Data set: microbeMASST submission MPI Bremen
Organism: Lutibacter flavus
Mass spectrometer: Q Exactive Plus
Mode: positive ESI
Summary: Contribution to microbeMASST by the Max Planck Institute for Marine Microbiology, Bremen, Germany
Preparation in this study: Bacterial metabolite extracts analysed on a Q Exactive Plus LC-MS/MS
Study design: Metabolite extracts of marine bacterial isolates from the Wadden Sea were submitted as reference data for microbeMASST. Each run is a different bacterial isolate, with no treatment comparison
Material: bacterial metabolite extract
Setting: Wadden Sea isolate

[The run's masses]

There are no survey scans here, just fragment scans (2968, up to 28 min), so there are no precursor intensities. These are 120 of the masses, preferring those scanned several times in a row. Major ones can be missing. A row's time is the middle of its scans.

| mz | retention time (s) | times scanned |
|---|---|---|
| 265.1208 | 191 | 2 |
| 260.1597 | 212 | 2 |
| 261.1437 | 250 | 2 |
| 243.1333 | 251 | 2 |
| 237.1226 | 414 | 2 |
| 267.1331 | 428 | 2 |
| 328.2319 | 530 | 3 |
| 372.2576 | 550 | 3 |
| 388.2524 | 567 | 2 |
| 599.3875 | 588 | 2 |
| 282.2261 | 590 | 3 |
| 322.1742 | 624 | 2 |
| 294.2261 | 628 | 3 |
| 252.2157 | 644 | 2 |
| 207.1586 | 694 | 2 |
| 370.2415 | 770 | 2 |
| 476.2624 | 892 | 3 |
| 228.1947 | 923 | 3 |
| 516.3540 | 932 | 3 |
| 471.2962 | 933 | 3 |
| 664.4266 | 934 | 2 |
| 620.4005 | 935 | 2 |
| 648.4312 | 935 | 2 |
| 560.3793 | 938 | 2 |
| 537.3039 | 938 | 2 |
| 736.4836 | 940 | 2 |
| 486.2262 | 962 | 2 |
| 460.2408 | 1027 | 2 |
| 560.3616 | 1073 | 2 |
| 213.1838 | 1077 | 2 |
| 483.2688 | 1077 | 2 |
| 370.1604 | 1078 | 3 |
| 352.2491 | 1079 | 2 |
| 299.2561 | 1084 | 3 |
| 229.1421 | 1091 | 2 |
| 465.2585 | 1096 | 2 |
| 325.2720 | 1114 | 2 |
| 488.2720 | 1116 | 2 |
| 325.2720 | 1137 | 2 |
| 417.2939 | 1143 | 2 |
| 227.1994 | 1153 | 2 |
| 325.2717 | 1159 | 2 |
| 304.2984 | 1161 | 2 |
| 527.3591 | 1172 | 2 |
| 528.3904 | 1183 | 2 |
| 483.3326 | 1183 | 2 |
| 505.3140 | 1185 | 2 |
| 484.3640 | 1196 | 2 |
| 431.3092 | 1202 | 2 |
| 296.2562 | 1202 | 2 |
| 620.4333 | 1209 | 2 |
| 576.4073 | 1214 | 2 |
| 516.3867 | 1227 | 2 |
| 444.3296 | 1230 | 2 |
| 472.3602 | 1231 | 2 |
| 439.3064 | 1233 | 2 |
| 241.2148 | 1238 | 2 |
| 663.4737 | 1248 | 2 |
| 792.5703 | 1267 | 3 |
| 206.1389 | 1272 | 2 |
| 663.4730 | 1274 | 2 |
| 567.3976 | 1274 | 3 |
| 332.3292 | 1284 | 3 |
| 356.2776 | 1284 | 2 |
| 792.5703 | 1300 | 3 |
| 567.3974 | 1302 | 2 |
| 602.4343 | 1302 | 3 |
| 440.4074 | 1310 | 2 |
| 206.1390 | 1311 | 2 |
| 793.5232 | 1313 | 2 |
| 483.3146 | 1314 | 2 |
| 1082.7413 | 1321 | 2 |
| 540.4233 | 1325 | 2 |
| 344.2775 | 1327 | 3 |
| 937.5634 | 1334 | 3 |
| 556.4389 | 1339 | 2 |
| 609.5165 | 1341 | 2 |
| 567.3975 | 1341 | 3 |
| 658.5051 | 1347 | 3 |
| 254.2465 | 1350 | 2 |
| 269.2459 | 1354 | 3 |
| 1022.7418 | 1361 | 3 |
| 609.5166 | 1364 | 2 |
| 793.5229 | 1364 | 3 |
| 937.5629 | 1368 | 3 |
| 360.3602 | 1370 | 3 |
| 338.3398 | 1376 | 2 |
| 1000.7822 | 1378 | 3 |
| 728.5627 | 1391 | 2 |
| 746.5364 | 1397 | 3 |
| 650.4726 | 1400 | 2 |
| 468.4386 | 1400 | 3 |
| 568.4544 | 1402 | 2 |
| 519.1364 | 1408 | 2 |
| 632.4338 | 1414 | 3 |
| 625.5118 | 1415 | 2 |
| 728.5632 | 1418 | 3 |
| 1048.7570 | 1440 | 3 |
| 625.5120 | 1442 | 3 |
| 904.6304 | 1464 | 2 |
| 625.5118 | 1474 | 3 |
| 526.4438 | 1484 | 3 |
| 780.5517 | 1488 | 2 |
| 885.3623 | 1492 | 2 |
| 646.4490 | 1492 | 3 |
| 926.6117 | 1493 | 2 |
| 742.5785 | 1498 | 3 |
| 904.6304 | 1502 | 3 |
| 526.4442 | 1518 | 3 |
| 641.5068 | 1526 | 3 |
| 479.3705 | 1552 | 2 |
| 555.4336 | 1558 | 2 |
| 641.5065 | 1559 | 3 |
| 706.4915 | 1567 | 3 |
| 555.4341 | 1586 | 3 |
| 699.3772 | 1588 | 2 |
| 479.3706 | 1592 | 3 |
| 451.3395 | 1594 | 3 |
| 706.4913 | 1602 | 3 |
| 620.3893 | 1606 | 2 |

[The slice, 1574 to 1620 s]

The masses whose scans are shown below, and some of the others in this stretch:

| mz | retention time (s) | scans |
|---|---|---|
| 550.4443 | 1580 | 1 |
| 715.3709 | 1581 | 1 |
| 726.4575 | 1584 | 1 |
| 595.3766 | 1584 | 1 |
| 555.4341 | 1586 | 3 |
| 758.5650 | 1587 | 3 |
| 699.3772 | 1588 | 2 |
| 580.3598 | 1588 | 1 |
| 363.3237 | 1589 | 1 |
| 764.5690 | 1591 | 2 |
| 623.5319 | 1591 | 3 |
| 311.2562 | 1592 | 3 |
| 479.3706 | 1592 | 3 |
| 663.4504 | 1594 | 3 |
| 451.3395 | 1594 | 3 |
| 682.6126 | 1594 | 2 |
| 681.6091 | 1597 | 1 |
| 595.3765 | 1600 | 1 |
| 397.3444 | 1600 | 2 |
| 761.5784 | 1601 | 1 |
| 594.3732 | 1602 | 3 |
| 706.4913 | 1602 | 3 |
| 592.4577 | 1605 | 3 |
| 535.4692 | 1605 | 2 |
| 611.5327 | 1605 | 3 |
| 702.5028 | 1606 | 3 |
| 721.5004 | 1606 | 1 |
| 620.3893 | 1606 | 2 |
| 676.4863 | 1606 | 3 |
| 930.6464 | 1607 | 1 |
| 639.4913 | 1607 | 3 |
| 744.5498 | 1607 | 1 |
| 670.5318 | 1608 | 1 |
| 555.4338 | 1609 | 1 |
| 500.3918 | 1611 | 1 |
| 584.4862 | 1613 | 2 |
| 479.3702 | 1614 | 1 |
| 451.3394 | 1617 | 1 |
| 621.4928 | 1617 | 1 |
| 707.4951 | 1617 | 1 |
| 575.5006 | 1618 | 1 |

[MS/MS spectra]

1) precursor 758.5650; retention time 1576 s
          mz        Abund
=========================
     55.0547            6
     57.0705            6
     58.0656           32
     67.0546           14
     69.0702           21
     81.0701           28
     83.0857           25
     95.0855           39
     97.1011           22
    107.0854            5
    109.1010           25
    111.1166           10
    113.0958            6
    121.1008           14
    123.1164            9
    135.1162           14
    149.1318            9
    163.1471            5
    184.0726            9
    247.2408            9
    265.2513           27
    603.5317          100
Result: Likely formula C42H80NO8P ([M+H]+, ion C42H81NO8P+). Likely class: Glycerophospholipids.
Fragment ions:
  55.0547 C4H7+
  57.0705 C4H9+
  58.0656 C3H8N+
  67.0546 C5H7+
  69.0702 C5H9+
  81.0701 C6H9+
  83.0857 C6H11+
  95.0855 C7H11+
  97.1011 C7H13+
  107.0854 C8H11+
  109.1010 C8H13+
  111.1166 C8H15+
  113.0958 C7H13O+
  121.1008 C9H13+
  123.1164 C9H15+
  135.1162 C10H15+
  149.1318 C11H17+
  163.1471 C12H19+
  184.0726 C5H15NO4P+
  247.2408 C18H31+
  265.2513 C18H33O+
  603.5317 C39H71O4+ loss of C3H10NO4P

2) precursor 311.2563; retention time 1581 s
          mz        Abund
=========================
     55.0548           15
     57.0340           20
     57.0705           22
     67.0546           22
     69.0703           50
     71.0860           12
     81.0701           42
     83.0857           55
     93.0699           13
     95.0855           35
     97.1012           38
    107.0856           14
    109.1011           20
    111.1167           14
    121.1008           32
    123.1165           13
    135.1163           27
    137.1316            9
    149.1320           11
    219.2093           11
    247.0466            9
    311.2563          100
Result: Ion formula C19H35O3+; adduct and structure open. Likely class: Glycerolipids.
Fragment ions:
  55.0548 C4H7+
  57.0340 C3H5O+
  57.0705 C4H9+
  67.0546 C5H7+
  69.0703 C5H9+
  71.0860 C5H11+
  81.0701 C6H9+
  83.0857 C6H11+
  93.0699 C7H9+
  95.0855 C7H11+
  97.1012 C7H13+
  107.0856 C8H11+
  109.1011 C8H13+
  111.1167 C8H15+
  121.1008 C9H13+ loss of C10H22O3
  123.1165 C9H15+ loss of C10H20O3
  135.1163 C10H15+ loss of C9H20O3
  137.1316 C10H17+ loss of C9H18O3
  149.1320 C11H17+ loss of C8H18O3
  311.2563 precursor

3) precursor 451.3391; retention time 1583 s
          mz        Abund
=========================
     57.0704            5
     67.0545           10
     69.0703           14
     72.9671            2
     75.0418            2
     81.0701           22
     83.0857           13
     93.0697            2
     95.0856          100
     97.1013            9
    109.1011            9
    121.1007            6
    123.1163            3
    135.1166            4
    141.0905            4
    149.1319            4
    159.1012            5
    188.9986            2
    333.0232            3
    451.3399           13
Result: Ion formula C27H47O5+; adduct and structure open.
Fragment ions:
  57.0704 C4H9+
  67.0545 C5H7+
  69.0703 C5H9+
  81.0701 C6H9+
  83.0857 C6H11+
  95.0856 C7H11+
  97.1013 C7H13+
  109.1011 C8H13+
  121.1007 C9H13+
  135.1166 C10H15+
  159.1012 C8H15O3+
  451.3399 precursor

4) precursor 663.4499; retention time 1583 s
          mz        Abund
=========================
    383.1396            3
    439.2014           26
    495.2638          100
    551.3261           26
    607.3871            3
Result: Tris(2,4-di-tert-butylphenyl)phosphate, C42H63O4P, [M+H]+, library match (level 2). SMILES CC(C)(C)c1ccc(OP(=O)(Oc2ccc(C(C)(C)C)cc2C(C)(C)C)Oc2ccc(C(C)(C)C)cc2C(C)(C)C)c(C(C)(C)C)c1. (Organic acids and derivatives > Organic phosphoric acids and derivatives).
Fragment ions:
  383.1396 C22H24O4P+
  439.2014 C26H32O4P+
  495.2638 C30H40O4P+ loss of C12H24
  551.3261 C34H48O4P+ loss of C8H16

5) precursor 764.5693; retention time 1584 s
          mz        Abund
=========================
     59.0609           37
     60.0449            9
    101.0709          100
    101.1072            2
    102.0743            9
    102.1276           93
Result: Small ions: 102.1276 C6H16N+, 101.0709 C4H9N2O+, 60.0449 C2H6NO+, 59.0609 C2H7N2+.

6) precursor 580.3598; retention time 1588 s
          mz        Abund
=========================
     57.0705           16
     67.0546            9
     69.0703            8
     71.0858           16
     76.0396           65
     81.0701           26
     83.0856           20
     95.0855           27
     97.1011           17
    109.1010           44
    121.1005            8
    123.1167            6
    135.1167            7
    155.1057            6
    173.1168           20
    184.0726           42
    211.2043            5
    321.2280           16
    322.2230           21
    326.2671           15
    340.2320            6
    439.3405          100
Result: Best ion formula, uncertain: C28H55NO9P+. Likely class: Glycerophospholipids.
Fragment ions:
  57.0705 C4H9+
  67.0546 C5H7+
  69.0703 C5H9+
  71.0858 C5H11+
  76.0396 C2H6NO2+
  81.0701 C6H9+
  83.0856 C6H11+
  95.0855 C7H11+
  97.1011 C7H13+
  109.1010 C8H13+
  121.1005 C9H13+
  123.1167 C9H15+
  135.1167 C10H15+
  155.1057 C9H15O2+
  173.1168 C9H17O3+
  184.0726 C5H15NO4P+
  321.2280 C19H31NO3+•
  322.2230 C15H32NO6+
  326.2671 C19H36NO3+
  439.3405 C26H47O5+ loss of C2H8NO4P

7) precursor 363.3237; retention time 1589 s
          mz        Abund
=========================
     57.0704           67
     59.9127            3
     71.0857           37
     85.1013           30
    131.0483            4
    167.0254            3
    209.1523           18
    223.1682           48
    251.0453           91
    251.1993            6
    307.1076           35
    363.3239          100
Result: Small ions: 85.1013 C6H13+, 71.0857 C5H11+, 57.0704 C4H9+.

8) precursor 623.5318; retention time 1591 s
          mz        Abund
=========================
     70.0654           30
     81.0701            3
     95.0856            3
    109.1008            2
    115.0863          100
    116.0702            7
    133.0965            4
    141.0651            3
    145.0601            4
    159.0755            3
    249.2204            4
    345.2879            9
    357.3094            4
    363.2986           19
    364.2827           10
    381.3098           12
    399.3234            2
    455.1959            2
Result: Likely formula C37H70N2O5 ([M+H]+, ion C37H71N2O5+). Likely class: Carboxylic acids and derivatives.
Fragment ions:
  70.0654 C4H8N+
  115.0863 C5H11N2O+
  116.0702 C5H10NO2+
  249.2204 C17H29O+
  357.3094 C20H41N2O3+
  363.2986 C22H39N2O2+
  364.2827 C22H38NO3+
  381.3098 C22H41N2O3+
Chance of each structure for C37H70N2O5 [M+H]+:
  CCCCCCCC=CC(CCCCCCC(=O)NC(CCCN)C(=O)O)OC(=O)CCCCCCCCCCCCCC, p=0.16
  CCCCCCC=CCCCCCCCC(=O)OC(CCCCCCCC)CCCCCCC(=O)NC(CCCN)C(=O)O, p=0.06
  CCCCCCCCC=CCCCC(CCCCCCCC(=O)NC(CCCN)C(=O)O)OC(=O)CCCCCCCCC, p=0.05
  something else, p=0.73

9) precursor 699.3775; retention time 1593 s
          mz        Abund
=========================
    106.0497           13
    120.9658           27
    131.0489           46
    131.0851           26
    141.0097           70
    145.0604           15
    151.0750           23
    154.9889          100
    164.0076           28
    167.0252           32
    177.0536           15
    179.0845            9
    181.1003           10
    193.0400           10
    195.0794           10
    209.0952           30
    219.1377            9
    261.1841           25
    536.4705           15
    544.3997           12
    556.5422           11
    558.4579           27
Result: Small ions: 145.0604 C5H9N2O3+, 131.0851 C10H11+, 106.0497 C3H8NO3+.

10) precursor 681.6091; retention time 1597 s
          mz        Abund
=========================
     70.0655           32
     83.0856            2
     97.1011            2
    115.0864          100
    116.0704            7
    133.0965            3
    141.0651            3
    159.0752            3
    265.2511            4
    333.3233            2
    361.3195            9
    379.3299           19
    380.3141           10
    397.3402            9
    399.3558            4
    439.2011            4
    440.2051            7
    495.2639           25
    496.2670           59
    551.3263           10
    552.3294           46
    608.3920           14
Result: Likely formula C41H80N2O5 ([M+H]+, ion C41H81N2O5+). Much of the strong signal is not assigned to this ion.

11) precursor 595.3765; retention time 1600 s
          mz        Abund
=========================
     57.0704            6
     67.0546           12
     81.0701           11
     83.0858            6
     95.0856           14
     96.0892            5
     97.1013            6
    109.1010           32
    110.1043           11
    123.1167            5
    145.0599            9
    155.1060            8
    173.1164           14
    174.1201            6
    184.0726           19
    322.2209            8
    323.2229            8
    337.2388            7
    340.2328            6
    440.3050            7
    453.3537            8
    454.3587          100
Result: Ion formula C29H57NO9P+; adduct and structure open. The selected precursor is its M+1 isotope peak.

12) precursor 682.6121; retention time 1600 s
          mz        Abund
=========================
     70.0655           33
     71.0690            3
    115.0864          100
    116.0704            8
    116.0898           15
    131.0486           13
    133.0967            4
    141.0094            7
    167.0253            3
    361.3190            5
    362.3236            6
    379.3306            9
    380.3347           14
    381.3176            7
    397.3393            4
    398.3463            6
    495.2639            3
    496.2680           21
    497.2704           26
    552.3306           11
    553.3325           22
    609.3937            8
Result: Likely formula C41H80N2O5 ([M+H]+, ion C41H81N2O5+). The selected precursor is its M+1 isotope peak.

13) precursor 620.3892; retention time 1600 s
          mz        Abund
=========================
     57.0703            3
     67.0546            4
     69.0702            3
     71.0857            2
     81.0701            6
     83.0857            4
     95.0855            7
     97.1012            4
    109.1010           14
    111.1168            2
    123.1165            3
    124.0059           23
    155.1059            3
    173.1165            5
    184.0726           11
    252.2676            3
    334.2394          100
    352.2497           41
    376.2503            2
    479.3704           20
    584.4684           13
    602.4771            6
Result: Ion formula C31H59NO9P+; adduct and structure open. A better scan would help confirm this.

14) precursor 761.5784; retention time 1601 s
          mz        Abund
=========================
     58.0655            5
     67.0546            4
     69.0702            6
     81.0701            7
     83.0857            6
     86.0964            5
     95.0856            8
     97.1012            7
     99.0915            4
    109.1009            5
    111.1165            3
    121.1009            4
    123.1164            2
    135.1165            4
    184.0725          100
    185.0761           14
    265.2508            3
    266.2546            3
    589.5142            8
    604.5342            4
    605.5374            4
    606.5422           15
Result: Best ion formula, uncertain: C41H82N2O8P+.
Fragment ions:
  58.0655 C3H8N+
  67.0546 C5H7+
  69.0702 C5H9+
  81.0701 C6H9+
  83.0857 C6H11+
  86.0964 C5H12N+
  95.0856 C7H11+
  97.1012 C7H13+
  99.0915 C5H11N2+
  109.1009 C8H13+
  121.1009 C9H13+
  184.0725 C5H15NO4P+
  606.5422 C38H72NO4+ loss of C3H10NO4P

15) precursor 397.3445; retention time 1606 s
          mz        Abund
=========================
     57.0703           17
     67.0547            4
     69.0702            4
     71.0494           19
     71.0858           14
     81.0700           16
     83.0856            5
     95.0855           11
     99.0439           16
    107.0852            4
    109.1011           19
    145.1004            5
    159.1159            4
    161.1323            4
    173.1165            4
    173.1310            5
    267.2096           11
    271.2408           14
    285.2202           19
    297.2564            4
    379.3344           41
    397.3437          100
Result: Ion formula C28H45O+; adduct and structure open. Likely class: Steroids and steroid derivatives.
Fragment ions:
  57.0703 C4H9+
  67.0547 C5H7+
  69.0702 C5H9+
  71.0494 C4H7O+
  71.0858 C5H11+
  81.0700 C6H9+
  83.0856 C6H11+
  95.0855 C7H11+
  107.0852 C8H11+
  109.1011 C8H13+
  145.1004 C11H13+
  159.1159 C12H15+
  161.1323 C12H17+
  267.2096 C20H27+ loss of C8H18O
  271.2408 C20H31+ loss of C8H14O
  285.2202 C20H29O+ loss of C8H16
  297.2564 C22H33+ loss of C6H12O
  379.3344 C28H43+ loss of H2O
  397.3437 precursor

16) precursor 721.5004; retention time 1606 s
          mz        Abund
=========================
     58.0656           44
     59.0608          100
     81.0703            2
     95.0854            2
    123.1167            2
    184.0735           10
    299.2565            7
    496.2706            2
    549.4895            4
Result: Best ion formula, uncertain: C38H74O10P+. A better scan would help confirm this. Much of the strong signal is not assigned to this ion.

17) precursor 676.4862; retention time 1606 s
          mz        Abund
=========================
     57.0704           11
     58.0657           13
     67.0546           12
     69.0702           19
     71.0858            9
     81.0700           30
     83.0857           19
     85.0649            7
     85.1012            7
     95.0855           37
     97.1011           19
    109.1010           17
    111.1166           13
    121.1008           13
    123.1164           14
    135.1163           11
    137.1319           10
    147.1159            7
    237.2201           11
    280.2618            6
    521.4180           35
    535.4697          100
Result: Ion formula C36H71NO8P+; adduct and structure open. Likely class: Glycerophospholipids.
Fragment ions:
  57.0704 C4H9+
  58.0657 C3H8N+
  67.0546 C5H7+
  69.0702 C5H9+
  71.0858 C5H11+
  81.0700 C6H9+
  83.0857 C6H11+
  85.0649 C5H9O+
  85.1012 C6H13+
  95.0855 C7H11+
  97.1011 C7H13+
  109.1010 C8H13+
  111.1166 C8H15+
  121.1008 C9H13+
  123.1164 C9H15+
  135.1163 C10H15+
  137.1319 C10H17+
  147.1159 C11H15+
  237.2201 C16H29O+
  521.4180 C32H57O5+
  535.4697 C34H63O4+ loss of C2H8NO4P

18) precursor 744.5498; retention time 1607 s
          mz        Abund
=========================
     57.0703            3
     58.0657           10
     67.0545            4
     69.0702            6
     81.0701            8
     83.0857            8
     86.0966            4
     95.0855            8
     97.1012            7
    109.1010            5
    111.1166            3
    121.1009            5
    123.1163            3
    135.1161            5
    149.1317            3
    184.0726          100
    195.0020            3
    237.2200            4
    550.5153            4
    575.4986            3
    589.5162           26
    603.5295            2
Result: Ion formula C41H79NO8P+; adduct and structure open. Likely class: Glycerophospholipids.
Fragment ions:
  58.0657 C3H8N+
  67.0545 C5H7+
  69.0702 C5H9+
  81.0701 C6H9+
  83.0857 C6H11+
  86.0966 C5H12N+
  95.0855 C7H11+
  97.1012 C7H13+
  109.1010 C8H13+
  121.1009 C9H13+
  135.1161 C10H15+
  184.0726 C5H15NO4P+
  589.5162 C38H69O4+ loss of C3H10NO4P

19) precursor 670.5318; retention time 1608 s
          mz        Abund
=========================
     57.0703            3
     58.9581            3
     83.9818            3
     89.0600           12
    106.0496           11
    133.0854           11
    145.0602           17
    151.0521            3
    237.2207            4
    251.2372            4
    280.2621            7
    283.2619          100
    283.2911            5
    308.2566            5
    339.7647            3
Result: Likely formula C37H68N2O7 ([M+NH4]+, ion C37H72N3O7+). Likely class: Carboxylic acids and derivatives. A better scan would help confirm this.
Fragment ions:
  106.0496 C3H8NO3+
  145.0602 C5H9N2O3+
  280.2621 C18H34NO+
  283.2619 C18H35O2+
Chance of each structure for C37H68N2O7 [M+NH4]+:
  CC(C)CCCCCCCC=CCCC(=O)OC(CCCCCCCCCCCC(C)C)CC(=O)NCC(=O)NC(CO)C(=O)O, p=0.18
  CCCCCC=CCCCCCCCC(=O)OC(CCCCCCCC)CCCCCCCC(=O)NCC(=O)NC(CO)C(=O)O, p=0.12
  something else, p=0.70

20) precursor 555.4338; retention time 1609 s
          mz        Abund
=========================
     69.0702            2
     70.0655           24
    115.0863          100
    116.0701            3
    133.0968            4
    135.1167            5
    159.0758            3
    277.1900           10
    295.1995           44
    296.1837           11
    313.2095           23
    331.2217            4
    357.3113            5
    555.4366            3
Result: Likely formula C31H58N2O6 ([M+H]+, ion C31H59N2O6+). Likely class: Carboxylic acids and derivatives.
Fragment ions:
  70.0655 C4H8N+
  115.0863 C5H11N2O+
  135.1167 C10H15+
  277.1900 C16H25N2O2+
  331.2217 C16H31N2O5+
  357.3113 C20H41N2O3+ loss of C11H18O3
  555.4366 precursor

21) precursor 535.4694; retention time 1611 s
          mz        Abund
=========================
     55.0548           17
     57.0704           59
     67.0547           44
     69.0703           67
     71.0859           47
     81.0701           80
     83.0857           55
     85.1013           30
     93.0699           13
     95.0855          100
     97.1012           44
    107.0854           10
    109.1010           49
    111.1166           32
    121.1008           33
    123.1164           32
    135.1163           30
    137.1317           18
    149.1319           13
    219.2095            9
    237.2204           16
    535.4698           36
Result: Ion formula C34H63O4+; adduct and structure open. Likely class: Glycerolipids.
Fragment ions:
  55.0548 C4H7+
  57.0704 C4H9+
  67.0547 C5H7+
  69.0703 C5H9+
  71.0859 C5H11+
  81.0701 C6H9+
  83.0857 C6H11+
  85.1013 C6H13+
  93.0699 C7H9+
  95.0855 C7H11+
  97.1012 C7H13+
  107.0854 C8H11+
  109.1010 C8H13+
  111.1166 C8H15+
  121.1008 C9H13+
  123.1164 C9H15+
  135.1163 C10H15+
  137.1317 C10H17+
  149.1319 C11H17+
  219.2095 C16H27+
  237.2204 C16H29O+
  535.4698 precursor

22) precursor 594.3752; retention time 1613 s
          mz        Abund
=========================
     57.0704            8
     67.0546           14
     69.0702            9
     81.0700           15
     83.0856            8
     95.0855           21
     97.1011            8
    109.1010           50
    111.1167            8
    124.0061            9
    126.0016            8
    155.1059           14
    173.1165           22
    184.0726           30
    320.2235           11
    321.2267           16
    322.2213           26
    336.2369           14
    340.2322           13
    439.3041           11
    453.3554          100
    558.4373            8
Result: Ion formula C29H57NO9P+; adduct and structure open. Likely class: Glycerophospholipids.
Fragment ions:
  57.0704 C4H9+
  67.0546 C5H7+
  69.0702 C5H9+
  81.0700 C6H9+
  83.0856 C6H11+
  95.0855 C7H11+
  97.1011 C7H13+
  109.1010 C8H13+
  111.1167 C8H15+
  155.1059 C9H15O2+
  173.1165 C9H17O3+
  184.0726 C5H15NO4P+
  321.2267 C16H33O6+
  322.2213 C15H32NO6+
  336.2369 C16H34NO6+
  439.3041 C25H43O6+
  453.3554 C27H49O5+ loss of C2H8NO4P

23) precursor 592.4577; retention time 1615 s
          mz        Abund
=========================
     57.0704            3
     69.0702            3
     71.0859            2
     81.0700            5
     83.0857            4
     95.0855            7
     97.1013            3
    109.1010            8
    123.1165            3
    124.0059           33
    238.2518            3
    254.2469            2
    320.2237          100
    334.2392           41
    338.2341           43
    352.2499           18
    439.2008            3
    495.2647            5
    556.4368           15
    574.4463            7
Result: Likely formula C32H65NO6S ([M+H]+, ion C32H66NO6S+). Likely class: Fatty Acyls.
Fragment ions:
  81.0700 C6H9+
  95.0855 C7H11+
  109.1010 C8H13+
  124.0059 C2H6NO3S+
  320.2237 C16H34NO3S+
  334.2392 C17H36NO3S+
  338.2341 C16H36NO4S+
  352.2499 C17H38NO4S+
  556.4368 C32H62NO4S+ loss of 2 H2O
Chance of each structure for C32H65NO6S [M+H]+:
  CCCCCCCCCCCCCCC(O)C(=O)NC(CS(=O)(=O)O)C(O)CCCCCCCCCCCCC, p=0.10
  something else, p=0.90

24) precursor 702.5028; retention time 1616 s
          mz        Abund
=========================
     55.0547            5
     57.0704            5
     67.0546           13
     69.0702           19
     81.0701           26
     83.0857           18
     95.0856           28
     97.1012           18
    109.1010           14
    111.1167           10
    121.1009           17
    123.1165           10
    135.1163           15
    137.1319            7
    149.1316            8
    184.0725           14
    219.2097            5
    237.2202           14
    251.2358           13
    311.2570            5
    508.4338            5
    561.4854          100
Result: Ion formula C38H73NO8P+; adduct and structure open. Likely class: Glycerophospholipids.
Fragment ions:
  55.0547 C4H7+
  57.0704 C4H9+
  67.0546 C5H7+
  69.0702 C5H9+
  81.0701 C6H9+
  83.0857 C6H11+
  95.0856 C7H11+
  97.1012 C7H13+
  109.1010 C8H13+
  111.1167 C8H15+
  121.1009 C9H13+
  123.1165 C9H15+
  135.1163 C10H15+
  137.1319 C10H17+
  149.1316 C11H17+
  184.0725 C5H15NO4P+
  219.2097 C16H27+
  237.2202 C16H29O+
  251.2358 C17H31O+
  311.2570 C19H35O3+
  508.4338 C31H58NO4+ loss of C7H15O4P
  561.4854 C36H65O4+ loss of C2H8NO4P

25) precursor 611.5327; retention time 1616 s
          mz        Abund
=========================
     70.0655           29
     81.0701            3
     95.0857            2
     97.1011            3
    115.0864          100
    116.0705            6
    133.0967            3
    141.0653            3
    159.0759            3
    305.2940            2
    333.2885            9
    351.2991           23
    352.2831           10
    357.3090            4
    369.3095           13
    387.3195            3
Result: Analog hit: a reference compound | CCCCCCCCCCCCCCC(=O)OC(CCCCCCC)CCCCCCC(=O)NC(CCCN)C(=O)O | [M+H]+ | delta +14.0157 | +CH2. 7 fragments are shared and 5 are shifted. Formula C36H70N2O5, [M+H]+. Most simply one more CH2 (methylated form or homolog), position undetermined. Treat the relationship as a lead only.
Fragment ions:
  70.0655 C4H8N+
  115.0864 C5H11N2O+
  116.0705 C5H10NO2+
  133.0967 C5H13N2O2+
  141.0653 C6H9N2O2+
  159.0759 C6H11N2O3+
  333.2885 C21H37N2O+
  351.2991 C21H39N2O2+
  352.2831 C21H38NO3+
  369.3095 C21H41N2O3+

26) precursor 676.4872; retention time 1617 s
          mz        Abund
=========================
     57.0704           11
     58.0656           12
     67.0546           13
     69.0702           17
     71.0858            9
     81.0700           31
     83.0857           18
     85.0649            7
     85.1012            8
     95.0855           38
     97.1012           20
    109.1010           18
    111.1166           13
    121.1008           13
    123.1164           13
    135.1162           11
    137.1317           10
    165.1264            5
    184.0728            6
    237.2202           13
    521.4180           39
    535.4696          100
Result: Ion formula C36H71NO8P+; adduct and structure open. Likely class: Glycerophospholipids.
Fragment ions:
  57.0704 C4H9+
  58.0656 C3H8N+
  67.0546 C5H7+
  69.0702 C5H9+
  71.0858 C5H11+
  81.0700 C6H9+
  83.0857 C6H11+
  85.0649 C5H9O+
  85.1012 C6H13+
  95.0855 C7H11+
  97.1012 C7H13+
  109.1010 C8H13+
  111.1166 C8H15+
  121.1008 C9H13+
  123.1164 C9H15+
  135.1162 C10H15+
  137.1317 C10H17+
  165.1264 C11H17O+
  184.0728 C5H15NO4P+
  237.2202 C16H29O+
  521.4180 C32H57O5+
  535.4696 C34H63O4+ loss of C2H8NO4P

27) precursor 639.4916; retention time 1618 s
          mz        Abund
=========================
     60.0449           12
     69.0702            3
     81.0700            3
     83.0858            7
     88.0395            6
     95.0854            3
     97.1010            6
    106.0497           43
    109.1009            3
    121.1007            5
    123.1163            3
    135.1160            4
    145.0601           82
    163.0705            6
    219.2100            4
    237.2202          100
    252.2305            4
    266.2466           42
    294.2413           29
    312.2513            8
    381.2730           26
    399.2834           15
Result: Likely formula C36H66N2O7 ([M+H]+, ion C36H67N2O7+). Likely class: Carboxylic acids and derivatives.
Fragment ions:
  60.0449 C2H6NO+
  83.0858 C6H11+
  88.0395 C3H6NO2+
  97.1010 C7H13+
  106.0497 C3H8NO3+
  121.1007 C9H13+
  135.1160 C10H15+
  145.0601 C5H9N2O3+
  163.0705 C5H11N2O4+
  219.2100 C16H27+
  237.2202 C16H29O+
  266.2466 C17H32NO+
  294.2413 C18H32NO2+
  381.2730 C21H37N2O4+
  399.2834 C21H39N2O5+

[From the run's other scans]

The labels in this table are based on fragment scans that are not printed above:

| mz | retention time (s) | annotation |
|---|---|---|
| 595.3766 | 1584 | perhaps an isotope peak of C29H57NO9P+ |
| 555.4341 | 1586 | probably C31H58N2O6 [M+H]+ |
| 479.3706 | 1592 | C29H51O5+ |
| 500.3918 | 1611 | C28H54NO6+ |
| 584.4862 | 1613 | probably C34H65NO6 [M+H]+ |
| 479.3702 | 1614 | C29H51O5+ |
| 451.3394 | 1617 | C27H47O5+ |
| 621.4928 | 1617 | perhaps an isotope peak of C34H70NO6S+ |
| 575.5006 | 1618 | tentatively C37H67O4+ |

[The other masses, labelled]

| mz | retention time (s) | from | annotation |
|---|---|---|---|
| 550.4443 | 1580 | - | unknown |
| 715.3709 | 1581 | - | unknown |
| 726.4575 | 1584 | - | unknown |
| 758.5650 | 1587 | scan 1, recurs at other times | probably C42H80NO8P [M+H]+ (perhaps background, or a peak's tail) |
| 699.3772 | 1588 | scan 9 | unknown |
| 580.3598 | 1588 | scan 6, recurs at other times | tentatively C28H55NO9P+ (perhaps background, or a peak's tail) |
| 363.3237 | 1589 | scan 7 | unknown |
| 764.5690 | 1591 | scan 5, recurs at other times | unknown (perhaps background, or a peak's tail) |
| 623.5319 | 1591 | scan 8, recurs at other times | probably C37H70N2O5 [M+H]+ (perhaps background, or a peak's tail) |
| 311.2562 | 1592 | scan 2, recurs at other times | C19H35O3+ (perhaps background, or a peak's tail) |
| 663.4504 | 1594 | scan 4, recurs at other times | putatively Tris(2,4-di-tert-butylphenyl)phosphate, C42H63O4P [M+H]+, usually a lab contaminant (perhaps background, or a peak's tail) |
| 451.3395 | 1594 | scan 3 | C27H47O5+ |
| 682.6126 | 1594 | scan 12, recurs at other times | perhaps an isotope peak of C41H81N2O5+ (perhaps background, or a peak's tail) |
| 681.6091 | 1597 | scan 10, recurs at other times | probably C41H80N2O5 [M+H]+ (the spectrum may be mixed) (perhaps background, or a peak's tail) |
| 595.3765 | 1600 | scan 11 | perhaps an isotope peak of C29H57NO9P+ |
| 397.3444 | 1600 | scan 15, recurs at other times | C28H45O+ (perhaps background, or a peak's tail) |
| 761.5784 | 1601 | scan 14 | tentatively C41H82N2O8P+ |
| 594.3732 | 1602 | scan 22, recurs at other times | C29H57NO9P+ (perhaps background, or a peak's tail) |
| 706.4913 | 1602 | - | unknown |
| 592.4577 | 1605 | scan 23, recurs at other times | probably C32H65NO6S [M+H]+ (perhaps background, or a peak's tail) |
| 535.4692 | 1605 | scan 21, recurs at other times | C34H63O4+ (perhaps background, or a peak's tail) |
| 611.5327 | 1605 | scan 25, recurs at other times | probably C36H70N2O5 [M+H]+ (perhaps background, or a peak's tail) |
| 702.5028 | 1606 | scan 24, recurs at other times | C38H73NO8P+ (perhaps background, or a peak's tail) |
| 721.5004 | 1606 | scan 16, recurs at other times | tentatively C38H74O10P+ (the spectrum may be mixed) (perhaps background, or a peak's tail) |
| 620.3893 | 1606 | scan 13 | probably C31H59NO9P+ |
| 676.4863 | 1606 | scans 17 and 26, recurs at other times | C36H71NO8P+ (perhaps background, or a peak's tail) |
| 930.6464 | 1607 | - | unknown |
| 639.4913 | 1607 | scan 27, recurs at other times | probably C36H66N2O7 [M+H]+ (perhaps background, or a peak's tail) |
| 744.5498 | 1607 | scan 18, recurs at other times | C41H79NO8P+ (perhaps background, or a peak's tail) |
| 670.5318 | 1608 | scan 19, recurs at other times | probably C37H68N2O7 [M+NH4]+ (perhaps background, or a peak's tail) |
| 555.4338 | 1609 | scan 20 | probably C31H58N2O6 [M+H]+ |
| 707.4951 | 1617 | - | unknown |